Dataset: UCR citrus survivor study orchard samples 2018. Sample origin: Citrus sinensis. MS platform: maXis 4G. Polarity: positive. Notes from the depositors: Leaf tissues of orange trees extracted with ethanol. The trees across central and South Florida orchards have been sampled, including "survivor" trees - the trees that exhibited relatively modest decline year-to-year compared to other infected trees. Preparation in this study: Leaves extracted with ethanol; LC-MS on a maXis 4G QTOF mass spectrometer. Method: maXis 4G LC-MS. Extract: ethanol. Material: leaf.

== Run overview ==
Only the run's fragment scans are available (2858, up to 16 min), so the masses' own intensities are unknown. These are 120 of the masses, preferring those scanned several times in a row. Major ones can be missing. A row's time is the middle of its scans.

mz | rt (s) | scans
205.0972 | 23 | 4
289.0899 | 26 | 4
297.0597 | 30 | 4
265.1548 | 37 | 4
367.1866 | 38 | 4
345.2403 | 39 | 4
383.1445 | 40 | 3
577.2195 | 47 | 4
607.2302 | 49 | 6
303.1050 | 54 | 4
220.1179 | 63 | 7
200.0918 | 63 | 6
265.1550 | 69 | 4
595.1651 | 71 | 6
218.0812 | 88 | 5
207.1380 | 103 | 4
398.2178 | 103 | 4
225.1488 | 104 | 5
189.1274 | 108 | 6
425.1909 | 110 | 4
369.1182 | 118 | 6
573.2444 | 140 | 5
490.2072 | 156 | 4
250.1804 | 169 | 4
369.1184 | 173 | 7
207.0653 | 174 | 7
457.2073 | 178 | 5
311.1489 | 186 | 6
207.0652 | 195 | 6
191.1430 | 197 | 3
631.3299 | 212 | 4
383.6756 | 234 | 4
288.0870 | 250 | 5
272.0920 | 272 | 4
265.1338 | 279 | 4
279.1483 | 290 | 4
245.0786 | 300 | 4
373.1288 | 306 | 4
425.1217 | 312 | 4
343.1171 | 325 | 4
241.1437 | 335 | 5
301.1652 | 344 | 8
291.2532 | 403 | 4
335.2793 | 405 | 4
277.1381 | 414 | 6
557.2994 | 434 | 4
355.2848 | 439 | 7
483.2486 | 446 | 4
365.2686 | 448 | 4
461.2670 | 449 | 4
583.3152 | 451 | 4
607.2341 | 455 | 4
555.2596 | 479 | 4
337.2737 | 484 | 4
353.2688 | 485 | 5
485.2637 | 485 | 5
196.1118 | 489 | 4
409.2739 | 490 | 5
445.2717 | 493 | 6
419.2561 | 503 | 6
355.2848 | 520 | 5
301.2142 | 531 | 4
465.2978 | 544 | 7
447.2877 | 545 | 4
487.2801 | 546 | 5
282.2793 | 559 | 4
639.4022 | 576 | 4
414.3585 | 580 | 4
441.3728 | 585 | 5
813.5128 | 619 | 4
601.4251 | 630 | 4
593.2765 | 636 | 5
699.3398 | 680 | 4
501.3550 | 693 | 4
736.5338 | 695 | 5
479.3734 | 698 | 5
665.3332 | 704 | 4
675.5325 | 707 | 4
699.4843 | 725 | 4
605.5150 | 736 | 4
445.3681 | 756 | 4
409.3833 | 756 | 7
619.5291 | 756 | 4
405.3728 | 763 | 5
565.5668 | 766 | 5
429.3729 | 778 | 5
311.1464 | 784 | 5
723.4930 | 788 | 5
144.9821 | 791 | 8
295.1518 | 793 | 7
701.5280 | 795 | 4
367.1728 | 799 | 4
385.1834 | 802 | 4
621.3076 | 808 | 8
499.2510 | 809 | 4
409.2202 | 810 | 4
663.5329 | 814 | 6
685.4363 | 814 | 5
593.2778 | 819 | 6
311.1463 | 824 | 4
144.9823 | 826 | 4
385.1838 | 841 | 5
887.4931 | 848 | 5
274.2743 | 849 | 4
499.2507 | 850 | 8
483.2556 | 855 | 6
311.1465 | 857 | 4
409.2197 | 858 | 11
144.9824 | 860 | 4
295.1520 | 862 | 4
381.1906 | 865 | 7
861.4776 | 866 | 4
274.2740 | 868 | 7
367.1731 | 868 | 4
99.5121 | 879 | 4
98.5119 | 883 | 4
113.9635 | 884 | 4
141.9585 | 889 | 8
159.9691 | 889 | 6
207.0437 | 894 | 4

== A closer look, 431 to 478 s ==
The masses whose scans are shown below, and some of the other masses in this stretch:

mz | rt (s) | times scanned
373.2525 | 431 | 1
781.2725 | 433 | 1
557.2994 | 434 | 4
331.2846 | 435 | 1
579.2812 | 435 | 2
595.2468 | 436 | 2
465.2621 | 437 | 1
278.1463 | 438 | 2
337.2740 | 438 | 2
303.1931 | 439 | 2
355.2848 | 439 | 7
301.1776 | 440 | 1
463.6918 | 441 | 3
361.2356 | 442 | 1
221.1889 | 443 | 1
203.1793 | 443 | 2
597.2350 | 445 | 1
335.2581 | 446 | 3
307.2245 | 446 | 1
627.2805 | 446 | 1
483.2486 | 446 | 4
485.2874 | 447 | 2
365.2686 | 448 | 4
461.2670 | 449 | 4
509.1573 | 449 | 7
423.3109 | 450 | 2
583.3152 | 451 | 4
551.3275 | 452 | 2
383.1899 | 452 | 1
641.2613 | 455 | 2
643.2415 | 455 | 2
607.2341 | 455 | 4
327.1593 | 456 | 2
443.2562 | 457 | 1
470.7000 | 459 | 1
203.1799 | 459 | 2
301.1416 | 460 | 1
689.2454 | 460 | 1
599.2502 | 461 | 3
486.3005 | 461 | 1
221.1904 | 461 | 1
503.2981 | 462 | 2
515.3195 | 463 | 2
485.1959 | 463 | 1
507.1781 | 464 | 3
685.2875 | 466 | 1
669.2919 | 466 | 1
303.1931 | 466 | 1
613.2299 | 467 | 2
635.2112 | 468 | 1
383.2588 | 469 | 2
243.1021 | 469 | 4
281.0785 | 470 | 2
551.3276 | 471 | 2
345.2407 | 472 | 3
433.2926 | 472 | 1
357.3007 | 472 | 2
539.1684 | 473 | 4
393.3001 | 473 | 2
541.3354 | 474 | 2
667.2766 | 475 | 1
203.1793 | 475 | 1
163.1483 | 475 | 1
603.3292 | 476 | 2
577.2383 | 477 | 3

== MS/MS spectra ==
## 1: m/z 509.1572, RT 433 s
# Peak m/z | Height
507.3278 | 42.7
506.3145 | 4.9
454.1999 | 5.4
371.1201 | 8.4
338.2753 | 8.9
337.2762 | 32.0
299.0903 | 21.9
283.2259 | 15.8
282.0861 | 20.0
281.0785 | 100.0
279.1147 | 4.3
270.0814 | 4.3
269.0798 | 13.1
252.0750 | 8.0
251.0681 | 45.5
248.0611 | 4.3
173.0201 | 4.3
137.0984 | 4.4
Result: C29H26NaO7+; most likely C29H26O7 as [M+Na]+. No structure assigned. A better scan would help confirm this.
Peaks:
299.0903 = C17H15O5+
282.0861 = C15H15NaO4+•
281.0785 = C15H14NaO4+
269.0798 = C16H13O4+
251.0681 = C14H12NaO3+
173.0201 = C8H6NaO3+

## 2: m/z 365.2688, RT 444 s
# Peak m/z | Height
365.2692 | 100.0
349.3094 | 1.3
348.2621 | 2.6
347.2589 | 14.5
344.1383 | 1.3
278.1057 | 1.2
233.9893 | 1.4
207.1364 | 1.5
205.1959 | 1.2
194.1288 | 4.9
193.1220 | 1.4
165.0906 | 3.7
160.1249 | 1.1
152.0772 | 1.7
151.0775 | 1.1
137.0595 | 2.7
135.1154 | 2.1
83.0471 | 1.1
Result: The ion is C22H37O4+.
Peaks:
365.2692 = C22H37O4+ precursor
347.2589 = C22H35O3+ (H2O lost)
205.1959 = C15H25+
193.1220 = C12H17O2+
165.0906 = C10H13O2+
137.0595 = C8H9O2+

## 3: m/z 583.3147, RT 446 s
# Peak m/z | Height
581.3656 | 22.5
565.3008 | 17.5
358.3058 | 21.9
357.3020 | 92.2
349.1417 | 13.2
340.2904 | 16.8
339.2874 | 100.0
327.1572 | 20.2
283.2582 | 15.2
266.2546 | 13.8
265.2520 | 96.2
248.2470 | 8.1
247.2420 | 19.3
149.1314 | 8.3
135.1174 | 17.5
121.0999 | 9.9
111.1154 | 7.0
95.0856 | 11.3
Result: Ion formula probably C27H51O11S+. A better scan would help confirm this.

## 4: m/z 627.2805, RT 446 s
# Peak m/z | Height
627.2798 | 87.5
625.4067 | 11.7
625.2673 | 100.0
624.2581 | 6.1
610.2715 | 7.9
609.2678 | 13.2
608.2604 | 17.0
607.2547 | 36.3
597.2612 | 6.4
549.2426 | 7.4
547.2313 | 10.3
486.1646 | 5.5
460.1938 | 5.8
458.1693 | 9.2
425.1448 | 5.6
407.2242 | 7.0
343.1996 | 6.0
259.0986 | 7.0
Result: Ion formula probably C35H39N4O7+.

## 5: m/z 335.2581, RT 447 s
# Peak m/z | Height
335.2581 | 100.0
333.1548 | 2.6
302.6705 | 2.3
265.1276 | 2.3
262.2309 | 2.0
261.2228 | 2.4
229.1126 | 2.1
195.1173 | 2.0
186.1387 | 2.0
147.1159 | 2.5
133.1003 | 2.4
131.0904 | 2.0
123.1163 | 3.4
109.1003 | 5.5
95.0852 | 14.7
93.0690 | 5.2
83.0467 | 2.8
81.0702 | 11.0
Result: The ion is C21H35O3+.

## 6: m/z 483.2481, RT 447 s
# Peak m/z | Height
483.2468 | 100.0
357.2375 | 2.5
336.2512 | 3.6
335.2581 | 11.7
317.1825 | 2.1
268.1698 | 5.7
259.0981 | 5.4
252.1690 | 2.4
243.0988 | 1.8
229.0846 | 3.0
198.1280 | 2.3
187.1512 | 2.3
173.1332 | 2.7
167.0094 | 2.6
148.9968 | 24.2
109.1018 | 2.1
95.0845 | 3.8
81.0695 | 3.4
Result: [M+Na]+ of C23H41O7P; a weak lead is CCC=CCC=CCC=CCCCCCCCC(=O)OCC(O)COP(=O)(O)OCC or something close to it. Class: Glycerophospholipids. A better scan would help confirm this.
Ranked candidates for C23H41O7P [M+Na]+:
CCC=CCC=CCC=CCCCCCCCC(=O)OCC(O)COP(=O)(O)OCC (0.39)
none of these (0.61)
Peaks:
483.2468 = C23H41NaO7P+ precursor
335.2581 = C21H35O3+
173.1332 = C13H17+
148.9968 = C2H7NaO4P+
109.1018 = C8H13+
95.0845 = C7H11+
81.0695 = C6H9+

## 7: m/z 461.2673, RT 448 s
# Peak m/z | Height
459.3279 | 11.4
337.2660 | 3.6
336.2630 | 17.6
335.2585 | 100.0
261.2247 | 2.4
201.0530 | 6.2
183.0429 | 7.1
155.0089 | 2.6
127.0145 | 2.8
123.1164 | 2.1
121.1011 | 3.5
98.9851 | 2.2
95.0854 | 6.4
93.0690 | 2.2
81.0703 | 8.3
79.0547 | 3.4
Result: Comes out with scan 6, and together they fit one molecule, C23H41O7P, as [M+Na]+ there and [M+H]+ here. The ion is then C23H42O7P+.
Ranked candidates for C23H41O7P [M+H]+:
CCC=CCC=CCC=CCCCCCCCC(=O)OCC(O)COP(=O)(O)OCC (0.44)
CCC=CCC=CCC=CCCCCCCCC(=O)OC(CO)COP(=O)(O)OCC (in silico) (0.04)
none of these (0.52)
Peaks:
335.2585 = C21H35O3+
201.0530 = C5H14O6P+
183.0429 = C12H7O2+
95.0854 = C7H11+
81.0703 = C6H9+

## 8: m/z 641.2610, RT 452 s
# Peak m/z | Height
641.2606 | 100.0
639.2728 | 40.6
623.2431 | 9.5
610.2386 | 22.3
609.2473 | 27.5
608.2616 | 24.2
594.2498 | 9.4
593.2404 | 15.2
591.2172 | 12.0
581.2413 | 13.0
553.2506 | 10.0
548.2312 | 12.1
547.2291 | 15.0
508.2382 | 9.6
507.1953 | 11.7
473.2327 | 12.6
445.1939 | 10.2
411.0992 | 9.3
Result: Ion formula probably C35H37N4O8+. A better scan would help confirm this.

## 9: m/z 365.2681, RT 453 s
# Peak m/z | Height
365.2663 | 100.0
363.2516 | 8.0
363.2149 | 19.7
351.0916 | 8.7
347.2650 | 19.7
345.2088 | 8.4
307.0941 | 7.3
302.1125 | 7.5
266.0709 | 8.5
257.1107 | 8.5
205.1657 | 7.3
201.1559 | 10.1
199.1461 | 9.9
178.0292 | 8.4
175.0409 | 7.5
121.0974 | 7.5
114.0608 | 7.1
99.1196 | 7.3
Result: Ion formula probably C22H37O4+. A better scan would help confirm this.

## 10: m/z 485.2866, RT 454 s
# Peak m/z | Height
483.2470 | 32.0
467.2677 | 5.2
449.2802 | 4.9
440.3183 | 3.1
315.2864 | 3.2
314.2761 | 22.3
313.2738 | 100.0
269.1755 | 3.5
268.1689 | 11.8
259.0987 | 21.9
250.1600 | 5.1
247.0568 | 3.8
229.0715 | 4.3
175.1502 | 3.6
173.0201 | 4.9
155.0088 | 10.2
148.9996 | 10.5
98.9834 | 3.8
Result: Probably LPG 16:0, C22H45O9P, as [M+H]+.
Peaks:
313.2738 = C19H37O3+
173.0201 = C3H10O6P+
148.9996 = C4H6O4P+

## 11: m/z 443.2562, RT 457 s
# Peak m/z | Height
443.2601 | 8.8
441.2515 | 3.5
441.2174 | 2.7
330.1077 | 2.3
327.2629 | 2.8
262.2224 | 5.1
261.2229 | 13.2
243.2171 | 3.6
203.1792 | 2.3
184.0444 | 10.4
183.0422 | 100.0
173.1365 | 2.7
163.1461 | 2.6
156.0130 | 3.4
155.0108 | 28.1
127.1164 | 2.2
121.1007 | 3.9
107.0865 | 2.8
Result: Ion formula probably C23H40O6P+. Another ion of the same compound would help confirm this.
Peaks:
443.2601 = C23H40O6P+ precursor
183.0422 = C5H12O5P+
155.0108 = C3H8O5P+

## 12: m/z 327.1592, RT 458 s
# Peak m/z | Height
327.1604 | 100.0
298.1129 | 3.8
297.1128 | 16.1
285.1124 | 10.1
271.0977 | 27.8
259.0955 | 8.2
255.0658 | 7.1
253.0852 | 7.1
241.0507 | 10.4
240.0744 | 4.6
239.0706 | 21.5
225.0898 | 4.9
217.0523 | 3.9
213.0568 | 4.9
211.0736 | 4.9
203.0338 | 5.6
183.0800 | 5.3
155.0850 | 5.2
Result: C20H23O4+; most likely C20H22O4 as [M+H]+. No structure assigned.
Ranked candidates for C20H22O4 [M+H]+:
Dentatin, C=CC(C)(C)c1c2c(c(OC)c3ccc(=O)oc13)C=CC(C)(C)O2 (0.29)
C=CC(C)(C)c1c(OC)c2c(c3ccc(=O)oc13)OC(C)(C)C=C2 (0.17)
none of these (0.54)
Peaks:
327.1604 = C20H23O4+ precursor
297.1128 = C18H17O4+ (C2H6 lost)
285.1124 = C17H17O4+ (C3H6 lost)
259.0955 = C15H15O4+ (C5H8 lost)
255.0658 = C15H11O4+ (C5H12 lost)
253.0852 = C16H13O3+ (C4H10O lost)
239.0706 = C15H11O3+ (C5H12O lost)
203.0338 = C11H7O4+
183.0800 = C13H11O+
155.0850 = C12H11+

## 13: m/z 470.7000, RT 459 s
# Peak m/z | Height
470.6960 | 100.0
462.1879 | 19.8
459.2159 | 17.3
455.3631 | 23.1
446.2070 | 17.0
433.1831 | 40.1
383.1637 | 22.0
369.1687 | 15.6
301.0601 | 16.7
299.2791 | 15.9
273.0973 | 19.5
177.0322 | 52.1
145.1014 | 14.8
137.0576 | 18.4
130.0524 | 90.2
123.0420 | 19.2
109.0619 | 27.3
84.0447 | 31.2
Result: Fragments with one fitting formula: 145.1014 C11H13+, 84.0447 C4H6NO+. Formula: undetermined. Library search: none.

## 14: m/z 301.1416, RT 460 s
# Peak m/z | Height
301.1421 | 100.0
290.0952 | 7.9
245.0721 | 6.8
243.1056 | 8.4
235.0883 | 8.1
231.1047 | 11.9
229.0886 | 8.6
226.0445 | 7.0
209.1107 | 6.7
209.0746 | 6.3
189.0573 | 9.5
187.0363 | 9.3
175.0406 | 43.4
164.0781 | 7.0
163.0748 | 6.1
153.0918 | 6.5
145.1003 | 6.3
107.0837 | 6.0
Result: Ion formula probably C16H22NaO4+. A better scan would help confirm this.

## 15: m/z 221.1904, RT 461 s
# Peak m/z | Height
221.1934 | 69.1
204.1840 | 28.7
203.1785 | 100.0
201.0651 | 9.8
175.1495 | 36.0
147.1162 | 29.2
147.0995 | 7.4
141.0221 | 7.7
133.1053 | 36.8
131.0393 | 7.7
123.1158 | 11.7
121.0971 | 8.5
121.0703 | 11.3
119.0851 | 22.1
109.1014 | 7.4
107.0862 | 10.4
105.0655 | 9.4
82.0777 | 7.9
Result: Neutral losses: H2O to 203.1785, C2H6O to 175.1495. Fragments with one fitting formula: 147.1162 C11H15+, 119.0851 C9H11+, 109.1014 C8H13+. Formula: undetermined. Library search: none.

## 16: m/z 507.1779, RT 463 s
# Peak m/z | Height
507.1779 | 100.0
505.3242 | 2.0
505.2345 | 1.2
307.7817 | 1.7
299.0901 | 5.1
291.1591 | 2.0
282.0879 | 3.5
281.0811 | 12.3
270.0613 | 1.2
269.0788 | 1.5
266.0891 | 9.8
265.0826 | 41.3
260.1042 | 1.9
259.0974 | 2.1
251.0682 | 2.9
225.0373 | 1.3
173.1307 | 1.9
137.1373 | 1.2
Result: Ion formula probably C30H28NaO6+. A better scan would help confirm this.
Peaks:
507.1779 = C30H28NaO6+ precursor
299.0901 = C17H15O5+
281.0811 = C17H13O4+
265.0826 = C15H14NaO3+
251.0682 = C14H12NaO3+

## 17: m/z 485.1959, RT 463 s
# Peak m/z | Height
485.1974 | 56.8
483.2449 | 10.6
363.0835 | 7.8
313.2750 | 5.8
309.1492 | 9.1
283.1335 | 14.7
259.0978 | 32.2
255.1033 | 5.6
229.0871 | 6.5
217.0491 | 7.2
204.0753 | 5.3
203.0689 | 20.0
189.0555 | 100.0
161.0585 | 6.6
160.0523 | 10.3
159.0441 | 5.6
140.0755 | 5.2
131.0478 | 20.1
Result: C30H29O6+; most likely C30H28O6 as [M+H]+. No structure assigned.

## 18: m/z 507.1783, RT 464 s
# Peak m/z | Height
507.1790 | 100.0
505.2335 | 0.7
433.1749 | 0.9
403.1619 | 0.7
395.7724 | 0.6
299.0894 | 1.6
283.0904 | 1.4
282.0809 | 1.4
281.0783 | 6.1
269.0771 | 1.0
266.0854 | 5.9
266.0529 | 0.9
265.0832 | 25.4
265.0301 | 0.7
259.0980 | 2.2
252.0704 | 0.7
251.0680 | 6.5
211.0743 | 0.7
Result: Appears at about the same time as scan 17, and together they fit one molecule, C30H28O6, as [M+H]+ there and [M+Na]+ here. So this ion is probably C30H28NaO6+.
Peaks:
507.1790 = C30H28NaO6+ precursor
299.0894 = C15H16NaO5+
281.0783 = C15H14NaO4+
265.0832 = C15H14NaO3+
251.0680 = C14H12NaO3+

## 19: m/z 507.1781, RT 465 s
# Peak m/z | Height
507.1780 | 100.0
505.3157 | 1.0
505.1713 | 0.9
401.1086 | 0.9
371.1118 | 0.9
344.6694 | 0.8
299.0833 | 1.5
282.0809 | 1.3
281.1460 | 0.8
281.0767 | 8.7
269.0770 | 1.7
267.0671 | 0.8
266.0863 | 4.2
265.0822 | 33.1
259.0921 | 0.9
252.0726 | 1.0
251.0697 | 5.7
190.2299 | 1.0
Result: Comes out with scan 17, and the two masses fit one molecule, C30H28O6, as [M+H]+ there and [M+Na]+ here. The ion is then C30H28NaO6+.
Peaks:
507.1780 = C30H28NaO6+ precursor
265.0822 = C15H14NaO3+
251.0697 = C16H11O3+

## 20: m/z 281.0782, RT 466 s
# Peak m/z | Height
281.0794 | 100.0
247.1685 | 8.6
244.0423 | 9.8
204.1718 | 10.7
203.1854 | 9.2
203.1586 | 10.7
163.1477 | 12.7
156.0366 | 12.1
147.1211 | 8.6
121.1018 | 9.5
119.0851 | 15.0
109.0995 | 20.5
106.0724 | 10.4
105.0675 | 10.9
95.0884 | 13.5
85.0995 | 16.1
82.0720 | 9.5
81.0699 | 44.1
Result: Ion formula probably C15H14NaO4+.

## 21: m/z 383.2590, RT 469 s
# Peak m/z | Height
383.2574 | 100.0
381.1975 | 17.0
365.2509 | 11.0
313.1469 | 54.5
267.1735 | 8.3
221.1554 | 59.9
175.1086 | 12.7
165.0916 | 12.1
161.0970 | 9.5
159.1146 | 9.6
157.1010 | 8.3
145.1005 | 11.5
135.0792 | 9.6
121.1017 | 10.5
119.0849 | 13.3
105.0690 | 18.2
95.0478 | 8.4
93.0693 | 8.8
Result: Ion formula probably C25H35O3+. A better scan would help confirm this.

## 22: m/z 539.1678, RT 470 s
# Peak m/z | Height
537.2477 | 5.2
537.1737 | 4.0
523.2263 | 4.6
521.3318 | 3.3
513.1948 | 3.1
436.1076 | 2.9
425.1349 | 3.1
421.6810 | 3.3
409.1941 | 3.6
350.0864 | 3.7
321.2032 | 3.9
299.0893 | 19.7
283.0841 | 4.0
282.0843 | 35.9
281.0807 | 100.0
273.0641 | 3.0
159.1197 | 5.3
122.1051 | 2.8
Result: The ion is C30H28NaO8+. A better scan would help confirm this.
Peaks:
299.0893 = C15H16NaO5+
281.0807 = C17H13O4+

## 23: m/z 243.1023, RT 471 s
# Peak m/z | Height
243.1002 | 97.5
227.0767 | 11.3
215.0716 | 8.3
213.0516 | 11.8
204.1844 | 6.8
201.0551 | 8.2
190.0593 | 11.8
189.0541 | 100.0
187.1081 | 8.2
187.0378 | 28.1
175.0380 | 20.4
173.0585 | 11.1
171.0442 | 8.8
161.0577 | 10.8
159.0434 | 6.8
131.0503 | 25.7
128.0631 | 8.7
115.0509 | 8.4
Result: The ion is C15H15O3+. A better scan would help confirm this.
Ranked candidates:
Auraptenol, C=C(C)C(O)Cc1c(OC)ccc2ccc(=O)oc12 as [M+H-H2O]+ (0.09)
Meranzin, COc1ccc2ccc(=O)oc2c1CC(O)C(C)(C)O as [M+H-2H2O]+ (0.04)
none of these (0.87)
Peaks:
243.1002 = C15H15O3+ precursor
201.0551 = C12H9O3+ (C3H6 lost)
189.0541 = C11H9O3+ (C4H6 lost)
187.0378 = C11H7O3+ (C4H8 lost)
175.0380 = C10H7O3+ (C5H8 lost)
171.0442 = C11H7O2+ (C4H8O lost)
159.0434 = C10H7O2+ (C5H8O lost)

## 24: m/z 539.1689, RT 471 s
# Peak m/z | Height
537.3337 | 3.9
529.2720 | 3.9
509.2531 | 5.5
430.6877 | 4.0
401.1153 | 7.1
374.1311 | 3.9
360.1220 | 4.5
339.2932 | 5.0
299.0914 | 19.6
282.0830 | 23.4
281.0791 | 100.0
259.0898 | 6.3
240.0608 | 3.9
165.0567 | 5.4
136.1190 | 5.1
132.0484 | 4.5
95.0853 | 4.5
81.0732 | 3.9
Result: Ion formula probably C30H28NaO8+.
Peaks:
299.0914 = C17H15O5+
281.0791 = C15H14NaO4+
95.0853 = C7H11+

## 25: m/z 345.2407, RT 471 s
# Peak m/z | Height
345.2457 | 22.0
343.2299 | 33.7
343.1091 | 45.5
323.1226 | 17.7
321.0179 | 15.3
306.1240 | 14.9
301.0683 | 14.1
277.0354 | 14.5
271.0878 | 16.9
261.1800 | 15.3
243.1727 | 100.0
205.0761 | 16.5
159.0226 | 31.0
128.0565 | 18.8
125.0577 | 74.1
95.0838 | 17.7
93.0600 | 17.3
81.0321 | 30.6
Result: The ion is C20H34NaO3+. A better scan would help confirm this. Some main peaks are unassigned, so the spectrum may be mixed.

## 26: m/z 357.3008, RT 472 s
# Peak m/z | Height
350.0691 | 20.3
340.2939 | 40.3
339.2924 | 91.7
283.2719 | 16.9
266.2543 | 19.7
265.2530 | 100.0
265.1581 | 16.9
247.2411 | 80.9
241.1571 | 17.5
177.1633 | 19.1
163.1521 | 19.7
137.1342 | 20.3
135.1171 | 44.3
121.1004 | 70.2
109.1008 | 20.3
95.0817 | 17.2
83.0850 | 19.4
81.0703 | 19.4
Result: The ion is C21H41O4+.

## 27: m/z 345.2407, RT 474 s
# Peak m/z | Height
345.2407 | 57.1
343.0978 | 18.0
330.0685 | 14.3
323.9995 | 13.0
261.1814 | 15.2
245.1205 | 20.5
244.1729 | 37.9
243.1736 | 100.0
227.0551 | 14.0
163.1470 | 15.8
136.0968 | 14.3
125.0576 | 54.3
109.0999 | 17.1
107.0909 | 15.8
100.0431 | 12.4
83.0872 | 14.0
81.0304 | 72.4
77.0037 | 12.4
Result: C20H34NaO3+; most likely C20H34O3 as [M+Na]+. No structure assigned. A better scan would help confirm this.
Ranked candidates for C20H34O3 [M+Na]+:
CC(C)CC(=O)OC1CC2(C)OC(C)(C)C1CC1C(C)CCC12 (0.09)
CC1=CCC2(C)CCC(O)(C(C)C)C2C(OC(=O)CC(C)C)C1 (0.04)
CCC(C)C(=O)OC(C)(C)C12CC3CC(C1)C(C(C)(C)O)(C3)C2 (0.03)
none of these (0.84)
Peaks:
345.2407 = C20H34NaO3+ precursor
261.1814 = C15H26NaO2+ (C5H8O lost)
243.1736 = C17H23O+
163.1470 = C12H19+
125.0576 = C5H10NaO2+
81.0304 = C3H6NaO+

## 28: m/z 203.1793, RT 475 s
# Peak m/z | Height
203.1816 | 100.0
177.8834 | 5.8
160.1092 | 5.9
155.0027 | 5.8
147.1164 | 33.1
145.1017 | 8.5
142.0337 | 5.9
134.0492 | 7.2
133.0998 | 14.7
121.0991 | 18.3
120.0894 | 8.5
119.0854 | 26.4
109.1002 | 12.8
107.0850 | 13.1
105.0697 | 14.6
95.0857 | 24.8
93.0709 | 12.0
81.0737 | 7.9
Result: Neutral losses: C4H8 to 147.1164. Formula candidates: C15H23+, score 0.60. Assuming C15H23+: fragment formulas: 147.1164 C11H15+, 145.1017 C11H13+, 119.0854 C9H11+, 109.1002 C8H13+, 107.0850 C8H11+, 105.0697 C8H9+, 95.0857 C7H11+. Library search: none.

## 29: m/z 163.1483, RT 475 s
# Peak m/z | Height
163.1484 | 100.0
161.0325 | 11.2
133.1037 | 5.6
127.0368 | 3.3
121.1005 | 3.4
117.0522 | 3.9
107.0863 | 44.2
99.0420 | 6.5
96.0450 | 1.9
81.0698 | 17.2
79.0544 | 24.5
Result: The ion is C12H19+. A better scan would help confirm this.
Peaks:
163.1484 = C12H19+ precursor
121.1005 = C9H13+ (C3H6 lost)
107.0863 = C8H11+ (C4H8 lost)
81.0698 = C6H9+ (C6H10 lost)
79.0544 = C6H7+ (C6H12 lost)

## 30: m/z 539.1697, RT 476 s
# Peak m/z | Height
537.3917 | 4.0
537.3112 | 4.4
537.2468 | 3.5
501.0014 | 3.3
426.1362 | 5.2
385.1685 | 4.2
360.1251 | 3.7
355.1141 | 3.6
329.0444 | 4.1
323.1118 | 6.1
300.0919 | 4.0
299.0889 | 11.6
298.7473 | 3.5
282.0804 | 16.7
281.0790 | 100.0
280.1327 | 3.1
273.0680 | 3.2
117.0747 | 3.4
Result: The ion is C30H28NaO8+. A better scan would help confirm this.
Peaks:
323.1118 = C16H19O7+
299.0889 = C15H16NaO5+
281.0790 = C15H14NaO4+

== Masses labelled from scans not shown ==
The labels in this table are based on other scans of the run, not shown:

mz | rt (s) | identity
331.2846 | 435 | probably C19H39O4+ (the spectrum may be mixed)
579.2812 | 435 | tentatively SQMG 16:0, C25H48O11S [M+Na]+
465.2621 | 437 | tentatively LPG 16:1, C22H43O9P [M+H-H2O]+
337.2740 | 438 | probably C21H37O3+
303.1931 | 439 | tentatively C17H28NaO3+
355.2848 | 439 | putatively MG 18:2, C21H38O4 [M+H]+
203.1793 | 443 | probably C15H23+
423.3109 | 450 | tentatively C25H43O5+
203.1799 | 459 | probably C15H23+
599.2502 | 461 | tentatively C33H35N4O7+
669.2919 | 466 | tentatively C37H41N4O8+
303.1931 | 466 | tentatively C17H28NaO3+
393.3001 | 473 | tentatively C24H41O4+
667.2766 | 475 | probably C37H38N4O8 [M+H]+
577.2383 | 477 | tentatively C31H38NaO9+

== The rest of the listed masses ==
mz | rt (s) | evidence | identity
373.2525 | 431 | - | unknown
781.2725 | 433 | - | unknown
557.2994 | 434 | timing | probably [M+H]+ of the molecule that gives 579.2812 (tentatively SQMG 16:0)
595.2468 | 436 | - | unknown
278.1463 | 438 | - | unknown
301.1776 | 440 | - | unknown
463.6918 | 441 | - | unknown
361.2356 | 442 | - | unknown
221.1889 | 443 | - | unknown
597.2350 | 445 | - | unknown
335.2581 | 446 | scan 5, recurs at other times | probably C21H35O3+ (perhaps background, or a peak's tail)
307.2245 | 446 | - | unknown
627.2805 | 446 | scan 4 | tentatively C35H39N4O7+
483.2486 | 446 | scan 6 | tentatively CCC=CCC=CCC=CCCCCCCCC(=O)OCC(O)COP(=O)(O)OCC or an isomer, C23H41O7P [M+Na]+
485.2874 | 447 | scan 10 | likely LPG 16:0, C22H45O9P [M+H]+
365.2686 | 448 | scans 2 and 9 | C22H37O4+
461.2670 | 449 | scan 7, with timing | probably [M+H]+ of the molecule that gives 483.2486 (tentatively CCC=CCC=CCC=CCCCCCCCC(=O)OCC(O)COP(=O)(O)OCC or an isomer)
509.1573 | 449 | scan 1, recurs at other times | probably C29H26O7 [M+Na]+ (perhaps background, or a peak's tail)
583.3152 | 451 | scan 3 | tentatively C27H51O11S+
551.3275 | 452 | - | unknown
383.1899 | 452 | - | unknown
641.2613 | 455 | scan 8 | tentatively C35H37N4O8+
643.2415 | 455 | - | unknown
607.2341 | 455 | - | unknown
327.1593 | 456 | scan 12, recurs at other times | probably C20H22O4 [M+H]+ (perhaps background, or a peak's tail)
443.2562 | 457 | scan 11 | tentatively C23H40O6P+
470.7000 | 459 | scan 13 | unknown
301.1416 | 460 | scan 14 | tentatively C16H22NaO4+
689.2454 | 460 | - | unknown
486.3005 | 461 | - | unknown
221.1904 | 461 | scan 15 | unknown
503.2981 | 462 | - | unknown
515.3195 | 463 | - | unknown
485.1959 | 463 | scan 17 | probably C30H28O6 [M+H]+
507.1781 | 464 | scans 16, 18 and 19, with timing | probably [M+Na]+ of the molecule that gives 485.1959 (C30H28O6)
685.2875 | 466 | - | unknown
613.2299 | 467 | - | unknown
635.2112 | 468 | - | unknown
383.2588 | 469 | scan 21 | tentatively C25H35O3+
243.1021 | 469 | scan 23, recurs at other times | probably C15H15O3+ (perhaps background, or a peak's tail)
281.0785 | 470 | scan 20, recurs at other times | tentatively C15H14NaO4+ (perhaps background, or a peak's tail)
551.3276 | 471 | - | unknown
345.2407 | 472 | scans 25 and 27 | probably C20H34O3 [M+Na]+
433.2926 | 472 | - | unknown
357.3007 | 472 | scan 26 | probably C21H41O4+
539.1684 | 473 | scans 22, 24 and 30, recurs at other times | probably C30H28NaO8+ (perhaps background, or a peak's tail)
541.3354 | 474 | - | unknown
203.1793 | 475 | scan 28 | unknown
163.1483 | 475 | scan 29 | probably C12H19+
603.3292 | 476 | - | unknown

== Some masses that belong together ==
- At 435 s, 2 masses probably come from one molecule, tentatively SQMG 16:0 (C25H48O11S): 579.2812 [M+Na]+ and 557.2994 [M+H]+.
- At 446 s, 2 masses probably come from one molecule, tentatively CCC=CCC=CCC=CCCCCCCCC(=O)OCC(O)COP(=O)(O)OCC or an isomer (C23H41O7P): 483.2486 [M+Na]+ and 461.2670 [M+H]+.
- At 463 s, 2 masses probably come from one molecule, C30H28O6: 485.1959 [M+H]+ and 507.1781 [M+Na]+.